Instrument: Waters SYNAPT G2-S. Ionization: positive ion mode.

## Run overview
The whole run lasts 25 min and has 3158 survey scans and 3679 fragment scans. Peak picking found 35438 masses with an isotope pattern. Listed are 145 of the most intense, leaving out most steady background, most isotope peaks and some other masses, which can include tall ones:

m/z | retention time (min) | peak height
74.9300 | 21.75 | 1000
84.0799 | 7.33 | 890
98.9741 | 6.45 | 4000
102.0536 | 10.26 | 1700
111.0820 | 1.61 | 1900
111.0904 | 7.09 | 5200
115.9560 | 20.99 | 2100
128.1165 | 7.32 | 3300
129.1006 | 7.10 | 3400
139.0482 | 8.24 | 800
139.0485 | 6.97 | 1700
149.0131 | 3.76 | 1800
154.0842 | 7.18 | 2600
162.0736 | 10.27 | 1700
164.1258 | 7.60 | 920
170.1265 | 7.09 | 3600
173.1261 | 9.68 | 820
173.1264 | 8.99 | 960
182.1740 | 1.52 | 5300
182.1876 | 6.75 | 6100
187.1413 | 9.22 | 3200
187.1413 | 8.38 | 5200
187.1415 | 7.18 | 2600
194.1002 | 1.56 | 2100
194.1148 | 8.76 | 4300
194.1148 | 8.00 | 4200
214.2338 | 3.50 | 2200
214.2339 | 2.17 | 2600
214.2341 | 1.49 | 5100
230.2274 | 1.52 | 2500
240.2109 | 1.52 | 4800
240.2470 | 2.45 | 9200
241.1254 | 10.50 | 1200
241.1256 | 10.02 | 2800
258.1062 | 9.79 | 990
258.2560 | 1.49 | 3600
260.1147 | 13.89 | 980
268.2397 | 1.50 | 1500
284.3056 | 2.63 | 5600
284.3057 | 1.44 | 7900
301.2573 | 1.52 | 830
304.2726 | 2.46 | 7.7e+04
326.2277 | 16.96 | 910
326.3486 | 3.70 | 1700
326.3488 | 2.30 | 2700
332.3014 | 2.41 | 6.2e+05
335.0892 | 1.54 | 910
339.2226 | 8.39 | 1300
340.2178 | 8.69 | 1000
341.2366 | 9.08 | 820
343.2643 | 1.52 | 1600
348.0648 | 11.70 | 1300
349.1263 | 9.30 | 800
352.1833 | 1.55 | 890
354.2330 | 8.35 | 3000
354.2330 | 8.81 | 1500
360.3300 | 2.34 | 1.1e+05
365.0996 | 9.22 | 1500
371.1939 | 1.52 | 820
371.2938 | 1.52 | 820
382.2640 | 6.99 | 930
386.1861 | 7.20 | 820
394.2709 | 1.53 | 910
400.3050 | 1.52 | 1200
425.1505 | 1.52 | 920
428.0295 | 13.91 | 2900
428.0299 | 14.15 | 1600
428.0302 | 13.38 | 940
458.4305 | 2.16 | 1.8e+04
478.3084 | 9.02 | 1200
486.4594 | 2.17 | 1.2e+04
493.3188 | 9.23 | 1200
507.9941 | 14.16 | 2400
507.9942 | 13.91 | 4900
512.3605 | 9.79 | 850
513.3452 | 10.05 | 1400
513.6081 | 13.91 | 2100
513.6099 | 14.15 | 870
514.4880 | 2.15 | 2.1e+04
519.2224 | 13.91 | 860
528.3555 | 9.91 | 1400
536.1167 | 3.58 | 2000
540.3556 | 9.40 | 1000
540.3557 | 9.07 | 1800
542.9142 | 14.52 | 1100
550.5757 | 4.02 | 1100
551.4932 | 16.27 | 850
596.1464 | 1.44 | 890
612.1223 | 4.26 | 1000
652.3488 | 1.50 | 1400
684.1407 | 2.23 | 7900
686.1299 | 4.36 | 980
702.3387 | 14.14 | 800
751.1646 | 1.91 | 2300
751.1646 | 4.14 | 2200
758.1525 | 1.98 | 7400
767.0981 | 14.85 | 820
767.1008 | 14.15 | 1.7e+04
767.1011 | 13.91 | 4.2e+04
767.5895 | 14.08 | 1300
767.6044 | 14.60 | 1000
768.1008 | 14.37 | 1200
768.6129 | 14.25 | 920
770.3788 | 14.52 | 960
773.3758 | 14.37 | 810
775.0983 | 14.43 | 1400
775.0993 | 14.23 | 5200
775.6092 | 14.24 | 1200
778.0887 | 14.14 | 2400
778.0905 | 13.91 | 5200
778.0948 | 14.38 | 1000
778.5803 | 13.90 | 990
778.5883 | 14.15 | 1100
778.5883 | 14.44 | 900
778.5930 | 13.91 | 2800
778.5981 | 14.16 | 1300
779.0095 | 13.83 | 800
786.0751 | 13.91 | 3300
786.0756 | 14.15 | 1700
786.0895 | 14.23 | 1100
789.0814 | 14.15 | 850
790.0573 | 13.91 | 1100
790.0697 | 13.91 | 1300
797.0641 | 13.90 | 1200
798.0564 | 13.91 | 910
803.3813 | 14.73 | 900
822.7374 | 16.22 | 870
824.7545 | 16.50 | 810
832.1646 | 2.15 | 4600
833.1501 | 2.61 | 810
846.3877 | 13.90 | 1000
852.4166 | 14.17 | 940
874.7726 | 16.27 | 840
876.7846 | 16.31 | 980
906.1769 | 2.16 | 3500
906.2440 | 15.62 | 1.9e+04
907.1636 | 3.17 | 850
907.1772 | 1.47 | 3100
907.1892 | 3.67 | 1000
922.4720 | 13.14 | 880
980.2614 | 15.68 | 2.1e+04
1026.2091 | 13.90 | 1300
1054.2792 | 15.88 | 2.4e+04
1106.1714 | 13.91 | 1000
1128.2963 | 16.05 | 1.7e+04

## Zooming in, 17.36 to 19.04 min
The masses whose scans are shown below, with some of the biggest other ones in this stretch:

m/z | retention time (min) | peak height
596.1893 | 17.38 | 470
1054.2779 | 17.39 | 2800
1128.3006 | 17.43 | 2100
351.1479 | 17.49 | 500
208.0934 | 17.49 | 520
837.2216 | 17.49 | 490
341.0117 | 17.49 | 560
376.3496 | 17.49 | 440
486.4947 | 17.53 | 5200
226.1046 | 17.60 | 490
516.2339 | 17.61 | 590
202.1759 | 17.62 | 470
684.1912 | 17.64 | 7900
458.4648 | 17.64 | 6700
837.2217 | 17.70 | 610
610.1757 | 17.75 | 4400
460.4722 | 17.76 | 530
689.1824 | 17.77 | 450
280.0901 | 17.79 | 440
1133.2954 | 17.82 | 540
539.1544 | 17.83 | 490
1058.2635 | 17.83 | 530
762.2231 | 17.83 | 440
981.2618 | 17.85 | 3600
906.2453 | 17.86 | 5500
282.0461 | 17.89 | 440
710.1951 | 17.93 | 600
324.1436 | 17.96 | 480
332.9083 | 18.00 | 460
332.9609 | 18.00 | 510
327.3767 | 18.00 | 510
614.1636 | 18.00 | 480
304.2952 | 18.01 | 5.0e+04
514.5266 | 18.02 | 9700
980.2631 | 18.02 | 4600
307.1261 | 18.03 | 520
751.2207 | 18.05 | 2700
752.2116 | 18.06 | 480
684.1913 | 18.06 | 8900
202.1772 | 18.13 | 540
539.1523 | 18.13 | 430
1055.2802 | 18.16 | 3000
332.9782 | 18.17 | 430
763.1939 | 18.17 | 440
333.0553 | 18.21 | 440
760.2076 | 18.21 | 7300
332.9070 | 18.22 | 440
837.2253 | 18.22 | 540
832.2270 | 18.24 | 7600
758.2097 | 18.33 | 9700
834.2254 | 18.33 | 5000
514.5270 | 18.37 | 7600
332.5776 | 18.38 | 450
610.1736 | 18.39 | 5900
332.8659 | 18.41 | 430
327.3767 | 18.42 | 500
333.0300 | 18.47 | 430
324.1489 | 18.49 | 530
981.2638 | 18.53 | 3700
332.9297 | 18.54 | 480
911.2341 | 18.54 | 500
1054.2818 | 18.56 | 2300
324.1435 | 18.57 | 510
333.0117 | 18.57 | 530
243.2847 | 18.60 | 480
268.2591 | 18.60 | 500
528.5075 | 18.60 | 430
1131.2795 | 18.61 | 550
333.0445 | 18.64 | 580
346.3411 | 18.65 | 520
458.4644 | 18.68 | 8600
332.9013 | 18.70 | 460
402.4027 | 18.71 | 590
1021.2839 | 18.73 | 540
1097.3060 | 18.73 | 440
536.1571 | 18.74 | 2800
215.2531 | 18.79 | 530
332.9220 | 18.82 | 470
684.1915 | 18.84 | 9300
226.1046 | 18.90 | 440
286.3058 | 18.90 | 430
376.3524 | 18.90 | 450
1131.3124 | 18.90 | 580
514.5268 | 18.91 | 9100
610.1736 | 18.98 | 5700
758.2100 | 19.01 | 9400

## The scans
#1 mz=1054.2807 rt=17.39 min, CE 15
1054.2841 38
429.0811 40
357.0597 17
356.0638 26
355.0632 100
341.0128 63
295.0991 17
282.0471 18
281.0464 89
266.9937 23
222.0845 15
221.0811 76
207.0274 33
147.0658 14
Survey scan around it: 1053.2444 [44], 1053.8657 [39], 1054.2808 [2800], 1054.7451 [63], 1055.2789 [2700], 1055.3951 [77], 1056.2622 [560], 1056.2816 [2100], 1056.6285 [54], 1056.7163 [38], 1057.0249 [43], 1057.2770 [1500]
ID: Likely siloxane background ion.

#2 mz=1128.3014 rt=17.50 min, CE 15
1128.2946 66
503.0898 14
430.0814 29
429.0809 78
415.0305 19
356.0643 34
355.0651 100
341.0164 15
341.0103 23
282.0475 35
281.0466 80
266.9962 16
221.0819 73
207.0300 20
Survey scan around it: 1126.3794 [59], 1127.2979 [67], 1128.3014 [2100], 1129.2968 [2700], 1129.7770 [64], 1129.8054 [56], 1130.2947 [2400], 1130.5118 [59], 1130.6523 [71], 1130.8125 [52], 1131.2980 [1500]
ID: Likely siloxane background ion.

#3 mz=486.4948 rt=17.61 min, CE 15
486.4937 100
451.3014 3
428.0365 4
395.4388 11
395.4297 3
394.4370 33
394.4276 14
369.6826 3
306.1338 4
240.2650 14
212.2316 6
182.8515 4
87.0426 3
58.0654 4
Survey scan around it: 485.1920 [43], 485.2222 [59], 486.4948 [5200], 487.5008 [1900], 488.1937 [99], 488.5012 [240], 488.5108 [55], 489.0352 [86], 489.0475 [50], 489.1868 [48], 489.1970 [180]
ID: No confident match or formula.

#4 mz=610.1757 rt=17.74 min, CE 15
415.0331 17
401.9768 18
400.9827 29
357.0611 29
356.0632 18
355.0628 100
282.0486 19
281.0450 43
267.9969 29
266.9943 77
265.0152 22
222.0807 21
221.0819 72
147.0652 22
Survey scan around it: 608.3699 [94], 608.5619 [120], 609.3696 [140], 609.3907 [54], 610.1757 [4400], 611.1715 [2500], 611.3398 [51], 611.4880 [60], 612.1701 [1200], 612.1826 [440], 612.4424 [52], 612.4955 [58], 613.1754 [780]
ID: Likely siloxane background ion. A better scan would help confirm this.

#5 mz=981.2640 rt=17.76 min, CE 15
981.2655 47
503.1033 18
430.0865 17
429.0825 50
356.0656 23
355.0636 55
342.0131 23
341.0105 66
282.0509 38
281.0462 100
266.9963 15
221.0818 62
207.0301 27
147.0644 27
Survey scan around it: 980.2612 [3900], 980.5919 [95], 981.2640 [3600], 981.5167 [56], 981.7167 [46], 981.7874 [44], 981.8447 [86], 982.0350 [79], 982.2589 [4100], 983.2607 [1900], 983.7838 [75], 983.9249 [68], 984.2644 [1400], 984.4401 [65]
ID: Likely siloxane background ion. A better scan would help confirm this.

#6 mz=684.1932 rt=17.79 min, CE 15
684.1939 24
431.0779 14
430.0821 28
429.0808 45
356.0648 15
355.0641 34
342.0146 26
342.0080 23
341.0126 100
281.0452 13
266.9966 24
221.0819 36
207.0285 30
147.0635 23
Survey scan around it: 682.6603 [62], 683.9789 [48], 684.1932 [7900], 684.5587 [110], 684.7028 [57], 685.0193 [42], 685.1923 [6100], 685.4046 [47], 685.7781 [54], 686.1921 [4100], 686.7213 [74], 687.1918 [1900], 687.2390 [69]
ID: Likely siloxane background ion. A better scan would help confirm this.

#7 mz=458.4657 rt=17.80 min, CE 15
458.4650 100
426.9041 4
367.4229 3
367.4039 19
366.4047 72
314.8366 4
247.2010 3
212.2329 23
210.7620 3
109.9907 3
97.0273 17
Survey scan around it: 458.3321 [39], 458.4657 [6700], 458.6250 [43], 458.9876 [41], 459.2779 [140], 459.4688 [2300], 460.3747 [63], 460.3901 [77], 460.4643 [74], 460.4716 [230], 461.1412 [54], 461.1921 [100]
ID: Tentatively benzyl-didodecyl-methylazanium, CCCCCCCCCCCC[N+](C)(CCCCCCCCCCCC)Cc1ccccc1 or a related isomer (C32H60N, [M]+). A better scan would help confirm this.
Peak assignments: 366.4047 C25H52N+ loss of C7H8; 458.4650 C32H60N+ (precursor)

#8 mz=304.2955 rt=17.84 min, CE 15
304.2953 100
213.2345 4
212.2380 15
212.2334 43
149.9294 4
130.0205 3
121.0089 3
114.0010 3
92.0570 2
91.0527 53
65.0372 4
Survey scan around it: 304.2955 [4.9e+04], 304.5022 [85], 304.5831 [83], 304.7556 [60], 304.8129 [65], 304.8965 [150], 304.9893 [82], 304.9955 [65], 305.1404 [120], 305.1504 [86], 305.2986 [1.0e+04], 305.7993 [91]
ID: Likely Benzododecinium, CCCCCCCCCCCC[N+](C)(C)Cc1ccccc1 or a close isomer (C21H38N, [M]+). Class: Benzene and substituted derivatives. A better scan would help confirm this.
Peak assignments: 65.0372 C5H5+; 91.0527 C7H7+; 212.2380 C14H30N+ loss of C7H8; 304.2953 C21H38N+ (precursor)

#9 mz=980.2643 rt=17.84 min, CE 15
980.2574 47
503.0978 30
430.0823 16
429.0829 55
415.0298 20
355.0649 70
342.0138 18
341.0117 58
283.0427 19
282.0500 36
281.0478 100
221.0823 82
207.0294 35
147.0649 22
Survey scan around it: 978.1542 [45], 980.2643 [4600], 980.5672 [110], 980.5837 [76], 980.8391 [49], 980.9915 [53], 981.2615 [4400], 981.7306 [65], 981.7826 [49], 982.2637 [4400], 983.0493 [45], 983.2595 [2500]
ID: Likely siloxane background ion. A better scan would help confirm this.

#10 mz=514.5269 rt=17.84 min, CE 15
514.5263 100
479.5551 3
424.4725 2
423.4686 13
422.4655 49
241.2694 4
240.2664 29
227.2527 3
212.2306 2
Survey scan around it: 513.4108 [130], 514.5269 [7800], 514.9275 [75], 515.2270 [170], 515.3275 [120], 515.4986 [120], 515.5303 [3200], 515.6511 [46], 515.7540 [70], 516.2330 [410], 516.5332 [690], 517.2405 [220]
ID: Likely formula C36H68N ([M]+, ion C36H68N+). A better scan would help confirm this.
Peak assignments: 240.2664 C16H34N+; 422.4655 C29H60N+ loss of C7H8
Structure candidates for C36H68N [M]+, most likely first: benzyl-methyl-di(tetradecyl)azanium, CCCCCCCCCCCCCC[N+](C)(CCCCCCCCCCCCCC)Cc1ccccc1 0.26; CCCCCCCCCCCCCCC[N+](C)(CCCCCCCCCCCCC)Cc1ccccc1 (in silico) 0.04; none of these 0.70

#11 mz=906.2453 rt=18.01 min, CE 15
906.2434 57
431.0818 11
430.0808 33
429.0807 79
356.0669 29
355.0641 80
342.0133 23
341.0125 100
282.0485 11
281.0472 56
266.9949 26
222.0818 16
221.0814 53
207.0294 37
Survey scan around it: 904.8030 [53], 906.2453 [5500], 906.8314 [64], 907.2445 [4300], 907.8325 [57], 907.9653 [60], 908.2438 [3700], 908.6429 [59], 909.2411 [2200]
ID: Likely siloxane background ion. A better scan would help confirm this.

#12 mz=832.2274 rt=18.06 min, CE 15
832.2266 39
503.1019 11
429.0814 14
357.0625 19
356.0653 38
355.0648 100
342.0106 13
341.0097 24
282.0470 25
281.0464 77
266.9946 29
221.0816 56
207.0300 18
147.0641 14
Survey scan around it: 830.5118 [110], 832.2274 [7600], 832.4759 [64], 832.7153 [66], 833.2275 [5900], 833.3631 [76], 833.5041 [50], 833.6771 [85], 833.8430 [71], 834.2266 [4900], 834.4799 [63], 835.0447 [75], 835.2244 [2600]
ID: Likely siloxane background ion. A better scan would help confirm this.

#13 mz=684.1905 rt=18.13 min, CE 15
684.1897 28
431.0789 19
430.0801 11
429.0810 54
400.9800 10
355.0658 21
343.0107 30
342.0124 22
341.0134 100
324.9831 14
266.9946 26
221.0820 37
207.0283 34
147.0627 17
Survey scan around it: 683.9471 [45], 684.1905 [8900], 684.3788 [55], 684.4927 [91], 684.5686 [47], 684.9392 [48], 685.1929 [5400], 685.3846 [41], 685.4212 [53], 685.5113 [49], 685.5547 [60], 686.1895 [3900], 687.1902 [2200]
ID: Likely siloxane background ion. A better scan would help confirm this.

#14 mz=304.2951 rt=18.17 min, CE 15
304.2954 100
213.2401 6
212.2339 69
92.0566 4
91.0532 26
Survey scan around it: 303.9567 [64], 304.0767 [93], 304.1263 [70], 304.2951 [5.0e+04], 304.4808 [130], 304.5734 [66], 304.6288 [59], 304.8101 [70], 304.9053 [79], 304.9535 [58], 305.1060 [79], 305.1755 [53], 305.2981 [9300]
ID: Formula candidates: C16H38N3O2+, score 0.19.

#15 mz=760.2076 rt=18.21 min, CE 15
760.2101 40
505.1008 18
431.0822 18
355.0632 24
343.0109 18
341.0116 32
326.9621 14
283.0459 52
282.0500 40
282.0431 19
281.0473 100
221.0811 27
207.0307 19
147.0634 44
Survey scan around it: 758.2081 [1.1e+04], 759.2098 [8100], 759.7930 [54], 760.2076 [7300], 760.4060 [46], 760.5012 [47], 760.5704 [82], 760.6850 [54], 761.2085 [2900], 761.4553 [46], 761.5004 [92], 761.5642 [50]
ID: Likely siloxane background ion.

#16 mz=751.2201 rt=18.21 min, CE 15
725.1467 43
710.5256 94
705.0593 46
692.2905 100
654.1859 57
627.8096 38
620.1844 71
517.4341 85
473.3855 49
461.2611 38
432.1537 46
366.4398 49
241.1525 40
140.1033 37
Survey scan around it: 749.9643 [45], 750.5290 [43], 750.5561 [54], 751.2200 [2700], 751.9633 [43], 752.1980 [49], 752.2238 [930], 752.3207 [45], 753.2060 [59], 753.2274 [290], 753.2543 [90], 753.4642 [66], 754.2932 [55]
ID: Not annotated.

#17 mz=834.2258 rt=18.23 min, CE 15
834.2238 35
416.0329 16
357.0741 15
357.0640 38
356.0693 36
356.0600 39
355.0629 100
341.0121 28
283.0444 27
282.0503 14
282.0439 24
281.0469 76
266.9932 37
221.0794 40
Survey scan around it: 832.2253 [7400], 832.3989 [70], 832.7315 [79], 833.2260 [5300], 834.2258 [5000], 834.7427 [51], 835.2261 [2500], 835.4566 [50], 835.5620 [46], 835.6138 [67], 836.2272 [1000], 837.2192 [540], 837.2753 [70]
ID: Likely siloxane background ion.

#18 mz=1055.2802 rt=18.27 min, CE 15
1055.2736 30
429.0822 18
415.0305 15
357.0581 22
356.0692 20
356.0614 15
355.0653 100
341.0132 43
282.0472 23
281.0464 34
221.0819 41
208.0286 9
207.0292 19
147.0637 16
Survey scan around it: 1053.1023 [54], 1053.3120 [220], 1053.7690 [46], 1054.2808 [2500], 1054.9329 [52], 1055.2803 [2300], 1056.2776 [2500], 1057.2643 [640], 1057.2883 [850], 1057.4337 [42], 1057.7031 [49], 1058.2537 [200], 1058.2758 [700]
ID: Likely siloxane background ion. A better scan would help confirm this.

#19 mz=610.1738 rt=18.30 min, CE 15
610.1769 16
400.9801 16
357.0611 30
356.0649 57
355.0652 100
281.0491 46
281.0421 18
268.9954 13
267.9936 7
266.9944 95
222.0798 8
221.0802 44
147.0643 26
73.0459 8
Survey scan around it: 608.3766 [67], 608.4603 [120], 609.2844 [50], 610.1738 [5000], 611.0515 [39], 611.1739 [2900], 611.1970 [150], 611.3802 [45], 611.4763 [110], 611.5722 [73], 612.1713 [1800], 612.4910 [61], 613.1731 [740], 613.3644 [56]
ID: Likely siloxane background ion.

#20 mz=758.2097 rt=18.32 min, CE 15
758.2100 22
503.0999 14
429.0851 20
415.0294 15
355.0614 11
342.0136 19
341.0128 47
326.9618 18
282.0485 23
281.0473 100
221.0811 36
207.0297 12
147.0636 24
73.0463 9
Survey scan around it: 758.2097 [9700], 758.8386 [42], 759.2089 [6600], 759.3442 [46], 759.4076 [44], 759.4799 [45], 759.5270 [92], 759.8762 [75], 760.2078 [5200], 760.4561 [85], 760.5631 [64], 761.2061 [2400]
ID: Likely siloxane background ion.

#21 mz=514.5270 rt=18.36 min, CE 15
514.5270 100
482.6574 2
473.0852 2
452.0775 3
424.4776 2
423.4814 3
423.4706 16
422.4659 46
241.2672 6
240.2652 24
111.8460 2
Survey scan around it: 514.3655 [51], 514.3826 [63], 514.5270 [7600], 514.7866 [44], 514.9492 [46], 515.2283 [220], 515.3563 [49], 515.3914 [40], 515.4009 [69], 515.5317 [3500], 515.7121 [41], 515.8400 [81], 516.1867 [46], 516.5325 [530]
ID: Likely formula C36H68N ([M]+, ion C36H68N+). A better scan would help confirm this.
Peak assignments: 240.2652 C16H34N+; 422.4659 C29H60N+ loss of C7H8; 514.5270 C36H68N+ (precursor)
Structure candidates for C36H68N [M]+, most likely first: benzyl-methyl-di(tetradecyl)azanium, CCCCCCCCCCCCCC[N+](C)(CCCCCCCCCCCCCC)Cc1ccccc1 0.26; CCCCCCCCCCCCCCC[N+](C)(CCCCCCCCCCCCC)Cc1ccccc1 (in silico) 0.04; none of these 0.70

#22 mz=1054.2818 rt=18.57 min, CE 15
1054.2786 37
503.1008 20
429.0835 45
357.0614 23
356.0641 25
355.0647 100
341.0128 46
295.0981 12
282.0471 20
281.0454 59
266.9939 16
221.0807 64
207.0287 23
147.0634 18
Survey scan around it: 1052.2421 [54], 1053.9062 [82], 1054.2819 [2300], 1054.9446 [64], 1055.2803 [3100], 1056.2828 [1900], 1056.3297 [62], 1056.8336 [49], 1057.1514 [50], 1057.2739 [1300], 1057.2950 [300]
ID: Likely siloxane background ion. A better scan would help confirm this.

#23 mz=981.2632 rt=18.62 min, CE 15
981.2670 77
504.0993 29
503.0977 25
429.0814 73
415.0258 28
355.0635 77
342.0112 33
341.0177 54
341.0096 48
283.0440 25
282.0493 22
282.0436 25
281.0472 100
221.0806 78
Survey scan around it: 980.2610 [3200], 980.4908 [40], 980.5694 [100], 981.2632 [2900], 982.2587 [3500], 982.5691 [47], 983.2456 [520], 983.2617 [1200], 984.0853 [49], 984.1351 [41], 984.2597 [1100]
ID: Likely siloxane background ion. A better scan would help confirm this.

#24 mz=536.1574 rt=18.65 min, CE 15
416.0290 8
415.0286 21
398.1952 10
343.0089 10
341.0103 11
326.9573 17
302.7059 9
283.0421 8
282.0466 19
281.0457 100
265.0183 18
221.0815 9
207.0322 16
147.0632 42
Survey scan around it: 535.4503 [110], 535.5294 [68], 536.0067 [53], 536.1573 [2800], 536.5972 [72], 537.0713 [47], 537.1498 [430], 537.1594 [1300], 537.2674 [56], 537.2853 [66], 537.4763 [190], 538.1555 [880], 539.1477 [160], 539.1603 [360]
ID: Likely siloxane background ion. A better scan would help confirm this.

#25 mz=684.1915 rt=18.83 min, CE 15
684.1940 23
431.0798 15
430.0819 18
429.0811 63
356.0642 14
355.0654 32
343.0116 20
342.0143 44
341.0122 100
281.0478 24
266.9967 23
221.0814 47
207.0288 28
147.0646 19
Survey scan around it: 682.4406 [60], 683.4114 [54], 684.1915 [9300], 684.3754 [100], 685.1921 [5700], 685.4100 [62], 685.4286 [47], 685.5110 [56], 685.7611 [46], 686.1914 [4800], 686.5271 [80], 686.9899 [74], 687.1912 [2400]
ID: Likely siloxane background ion.

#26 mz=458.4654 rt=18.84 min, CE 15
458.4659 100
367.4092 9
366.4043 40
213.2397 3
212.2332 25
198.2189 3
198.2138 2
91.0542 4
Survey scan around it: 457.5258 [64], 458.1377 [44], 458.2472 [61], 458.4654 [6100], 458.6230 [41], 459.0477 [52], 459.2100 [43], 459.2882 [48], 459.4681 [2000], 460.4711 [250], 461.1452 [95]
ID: Tentative composition C32H60N+. A better scan would help confirm this.
Peak assignments: 91.0542 C7H7+; 198.2189 C13H28N+; 366.4043 C25H52N+ loss of C7H8; 458.4659 C32H60N+ (precursor)
Structure candidates for C32H60N [M]+, most likely first: benzyl-didodecyl-methylazanium, CCCCCCCCCCCC[N+](C)(CCCCCCCCCCCC)Cc1ccccc1 0.28; benzyl-dimethyl-tricosylazanium, CCCCCCCCCCCCCCCCCCCCCCC[N+](C)(C)Cc1ccccc1 0.15; none of these 0.57

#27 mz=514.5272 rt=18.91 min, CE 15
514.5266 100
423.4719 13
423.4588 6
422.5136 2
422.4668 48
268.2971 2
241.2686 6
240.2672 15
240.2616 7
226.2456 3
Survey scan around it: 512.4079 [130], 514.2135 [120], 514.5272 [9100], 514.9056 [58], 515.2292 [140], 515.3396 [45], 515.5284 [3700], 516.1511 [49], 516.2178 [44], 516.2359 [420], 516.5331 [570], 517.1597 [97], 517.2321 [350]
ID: Likely formula C36H68N ([M]+, ion C36H68N+). Class: Benzene and substituted derivatives. A better scan would help confirm this.
Peak assignments: 240.2672 C16H34N+; 268.2971 C18H38N+; 422.4668 C29H60N+ loss of C7H8; 514.5266 C36H68N+ (precursor)
Structure candidates for C36H68N [M]+, most likely first: benzyl-methyl-di(tetradecyl)azanium, CCCCCCCCCCCCCC[N+](C)(CCCCCCCCCCCCCC)Cc1ccccc1 0.26; CCCCCCCCCCCCCCC[N+](C)(CCCCCCCCCCCCC)Cc1ccccc1 (in silico) 0.04; none of these 0.70

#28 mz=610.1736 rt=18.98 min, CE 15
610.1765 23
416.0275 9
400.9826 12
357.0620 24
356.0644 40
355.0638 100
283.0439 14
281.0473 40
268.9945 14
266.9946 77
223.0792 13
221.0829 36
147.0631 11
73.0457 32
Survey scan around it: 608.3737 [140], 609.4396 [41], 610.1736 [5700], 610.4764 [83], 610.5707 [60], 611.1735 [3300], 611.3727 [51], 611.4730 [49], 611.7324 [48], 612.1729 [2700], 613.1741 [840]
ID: Likely siloxane background ion.

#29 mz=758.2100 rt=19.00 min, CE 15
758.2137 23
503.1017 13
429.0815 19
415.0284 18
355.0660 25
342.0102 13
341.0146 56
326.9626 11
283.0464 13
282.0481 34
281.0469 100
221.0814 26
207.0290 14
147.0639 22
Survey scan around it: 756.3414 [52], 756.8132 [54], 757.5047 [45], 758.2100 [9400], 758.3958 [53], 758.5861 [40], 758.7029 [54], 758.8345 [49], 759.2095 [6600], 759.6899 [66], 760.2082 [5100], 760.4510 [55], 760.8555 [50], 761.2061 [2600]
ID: Likely siloxane background ion.

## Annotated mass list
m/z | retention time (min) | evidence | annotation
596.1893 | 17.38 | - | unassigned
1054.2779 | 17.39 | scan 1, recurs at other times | probably a siloxane background ion (perhaps background, or a peak's tail)
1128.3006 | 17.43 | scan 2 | probably a siloxane background ion
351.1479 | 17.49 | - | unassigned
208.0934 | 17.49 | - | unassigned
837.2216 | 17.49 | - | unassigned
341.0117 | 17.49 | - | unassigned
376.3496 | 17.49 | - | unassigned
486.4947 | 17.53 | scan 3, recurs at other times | unassigned (perhaps background, or a peak's tail)
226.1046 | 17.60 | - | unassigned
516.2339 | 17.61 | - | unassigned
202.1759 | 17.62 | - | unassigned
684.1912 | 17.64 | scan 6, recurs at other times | probably a siloxane background ion (perhaps background, or a peak's tail)
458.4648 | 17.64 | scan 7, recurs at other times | tentatively benzyl-didodecyl-methylazanium or an isomer, C32H60N [M]+, usually a lab contaminant (perhaps background, or a peak's tail)
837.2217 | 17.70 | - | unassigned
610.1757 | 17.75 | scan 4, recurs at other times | probably a siloxane background ion (perhaps background, or a peak's tail)
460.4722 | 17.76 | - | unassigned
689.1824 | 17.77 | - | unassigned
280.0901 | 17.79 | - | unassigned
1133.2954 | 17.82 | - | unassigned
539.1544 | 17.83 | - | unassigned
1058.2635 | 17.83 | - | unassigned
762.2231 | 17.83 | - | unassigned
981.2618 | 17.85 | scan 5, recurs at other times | probably a siloxane background ion (perhaps background, or a peak's tail)
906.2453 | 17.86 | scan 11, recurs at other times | probably a siloxane background ion (perhaps background, or a peak's tail)
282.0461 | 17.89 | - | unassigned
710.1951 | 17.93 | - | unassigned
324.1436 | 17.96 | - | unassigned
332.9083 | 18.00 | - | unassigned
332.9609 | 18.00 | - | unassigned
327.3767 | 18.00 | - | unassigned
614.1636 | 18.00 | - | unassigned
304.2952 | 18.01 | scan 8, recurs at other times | likely Benzododecinium or an isomer, C21H38N [M]+, usually a lab contaminant (perhaps background, or a peak's tail)
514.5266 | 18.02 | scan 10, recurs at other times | probably C36H68N [M]+ (perhaps background, or a peak's tail)
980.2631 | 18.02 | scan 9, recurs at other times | probably a siloxane background ion (perhaps background, or a peak's tail)
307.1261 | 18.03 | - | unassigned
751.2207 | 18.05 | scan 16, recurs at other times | unassigned (perhaps background, or a peak's tail)
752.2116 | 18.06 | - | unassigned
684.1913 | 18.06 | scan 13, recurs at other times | probably a siloxane background ion (perhaps background, or a peak's tail)
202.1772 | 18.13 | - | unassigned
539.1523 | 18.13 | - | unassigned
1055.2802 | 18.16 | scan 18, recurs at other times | probably a siloxane background ion (perhaps background, or a peak's tail)
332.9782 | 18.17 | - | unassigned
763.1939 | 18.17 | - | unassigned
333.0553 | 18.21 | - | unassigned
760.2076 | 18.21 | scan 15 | probably a siloxane background ion
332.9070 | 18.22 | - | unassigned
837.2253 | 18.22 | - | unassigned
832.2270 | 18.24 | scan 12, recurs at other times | probably a siloxane background ion (perhaps background, or a peak's tail)
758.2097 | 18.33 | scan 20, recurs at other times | probably a siloxane background ion (perhaps background, or a peak's tail)
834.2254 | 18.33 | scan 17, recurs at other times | probably a siloxane background ion (perhaps background, or a peak's tail)
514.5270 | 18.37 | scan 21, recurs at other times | probably C36H68N [M]+ (perhaps background, or a peak's tail)
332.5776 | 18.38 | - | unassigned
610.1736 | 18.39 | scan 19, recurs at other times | probably a siloxane background ion (perhaps background, or a peak's tail)
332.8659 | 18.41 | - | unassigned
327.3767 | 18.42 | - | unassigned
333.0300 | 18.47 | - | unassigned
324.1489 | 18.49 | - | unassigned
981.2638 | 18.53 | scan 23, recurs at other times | probably a siloxane background ion (perhaps background, or a peak's tail)
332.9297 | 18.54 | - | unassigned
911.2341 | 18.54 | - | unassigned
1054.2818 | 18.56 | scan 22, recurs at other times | probably a siloxane background ion (perhaps background, or a peak's tail)
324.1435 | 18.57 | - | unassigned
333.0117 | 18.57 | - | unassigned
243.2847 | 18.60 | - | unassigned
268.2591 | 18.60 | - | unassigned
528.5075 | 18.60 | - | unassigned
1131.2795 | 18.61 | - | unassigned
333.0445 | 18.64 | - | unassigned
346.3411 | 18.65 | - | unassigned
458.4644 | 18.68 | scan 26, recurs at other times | tentatively C32H60N+ (perhaps background, or a peak's tail)
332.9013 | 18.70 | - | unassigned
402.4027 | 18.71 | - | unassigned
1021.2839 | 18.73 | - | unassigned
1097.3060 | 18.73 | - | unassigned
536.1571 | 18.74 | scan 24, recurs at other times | probably a siloxane background ion (perhaps background, or a peak's tail)
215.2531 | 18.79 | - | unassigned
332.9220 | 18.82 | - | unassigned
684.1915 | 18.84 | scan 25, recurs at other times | probably a siloxane background ion (perhaps background, or a peak's tail)
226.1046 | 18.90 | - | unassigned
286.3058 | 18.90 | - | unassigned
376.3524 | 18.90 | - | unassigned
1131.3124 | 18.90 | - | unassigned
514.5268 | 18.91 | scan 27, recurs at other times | probably C36H68N [M]+ (perhaps background, or a peak's tail)
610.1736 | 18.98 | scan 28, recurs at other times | probably a siloxane background ion (perhaps background, or a peak's tail)
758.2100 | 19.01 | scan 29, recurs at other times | probably a siloxane background ion (perhaps background, or a peak's tail)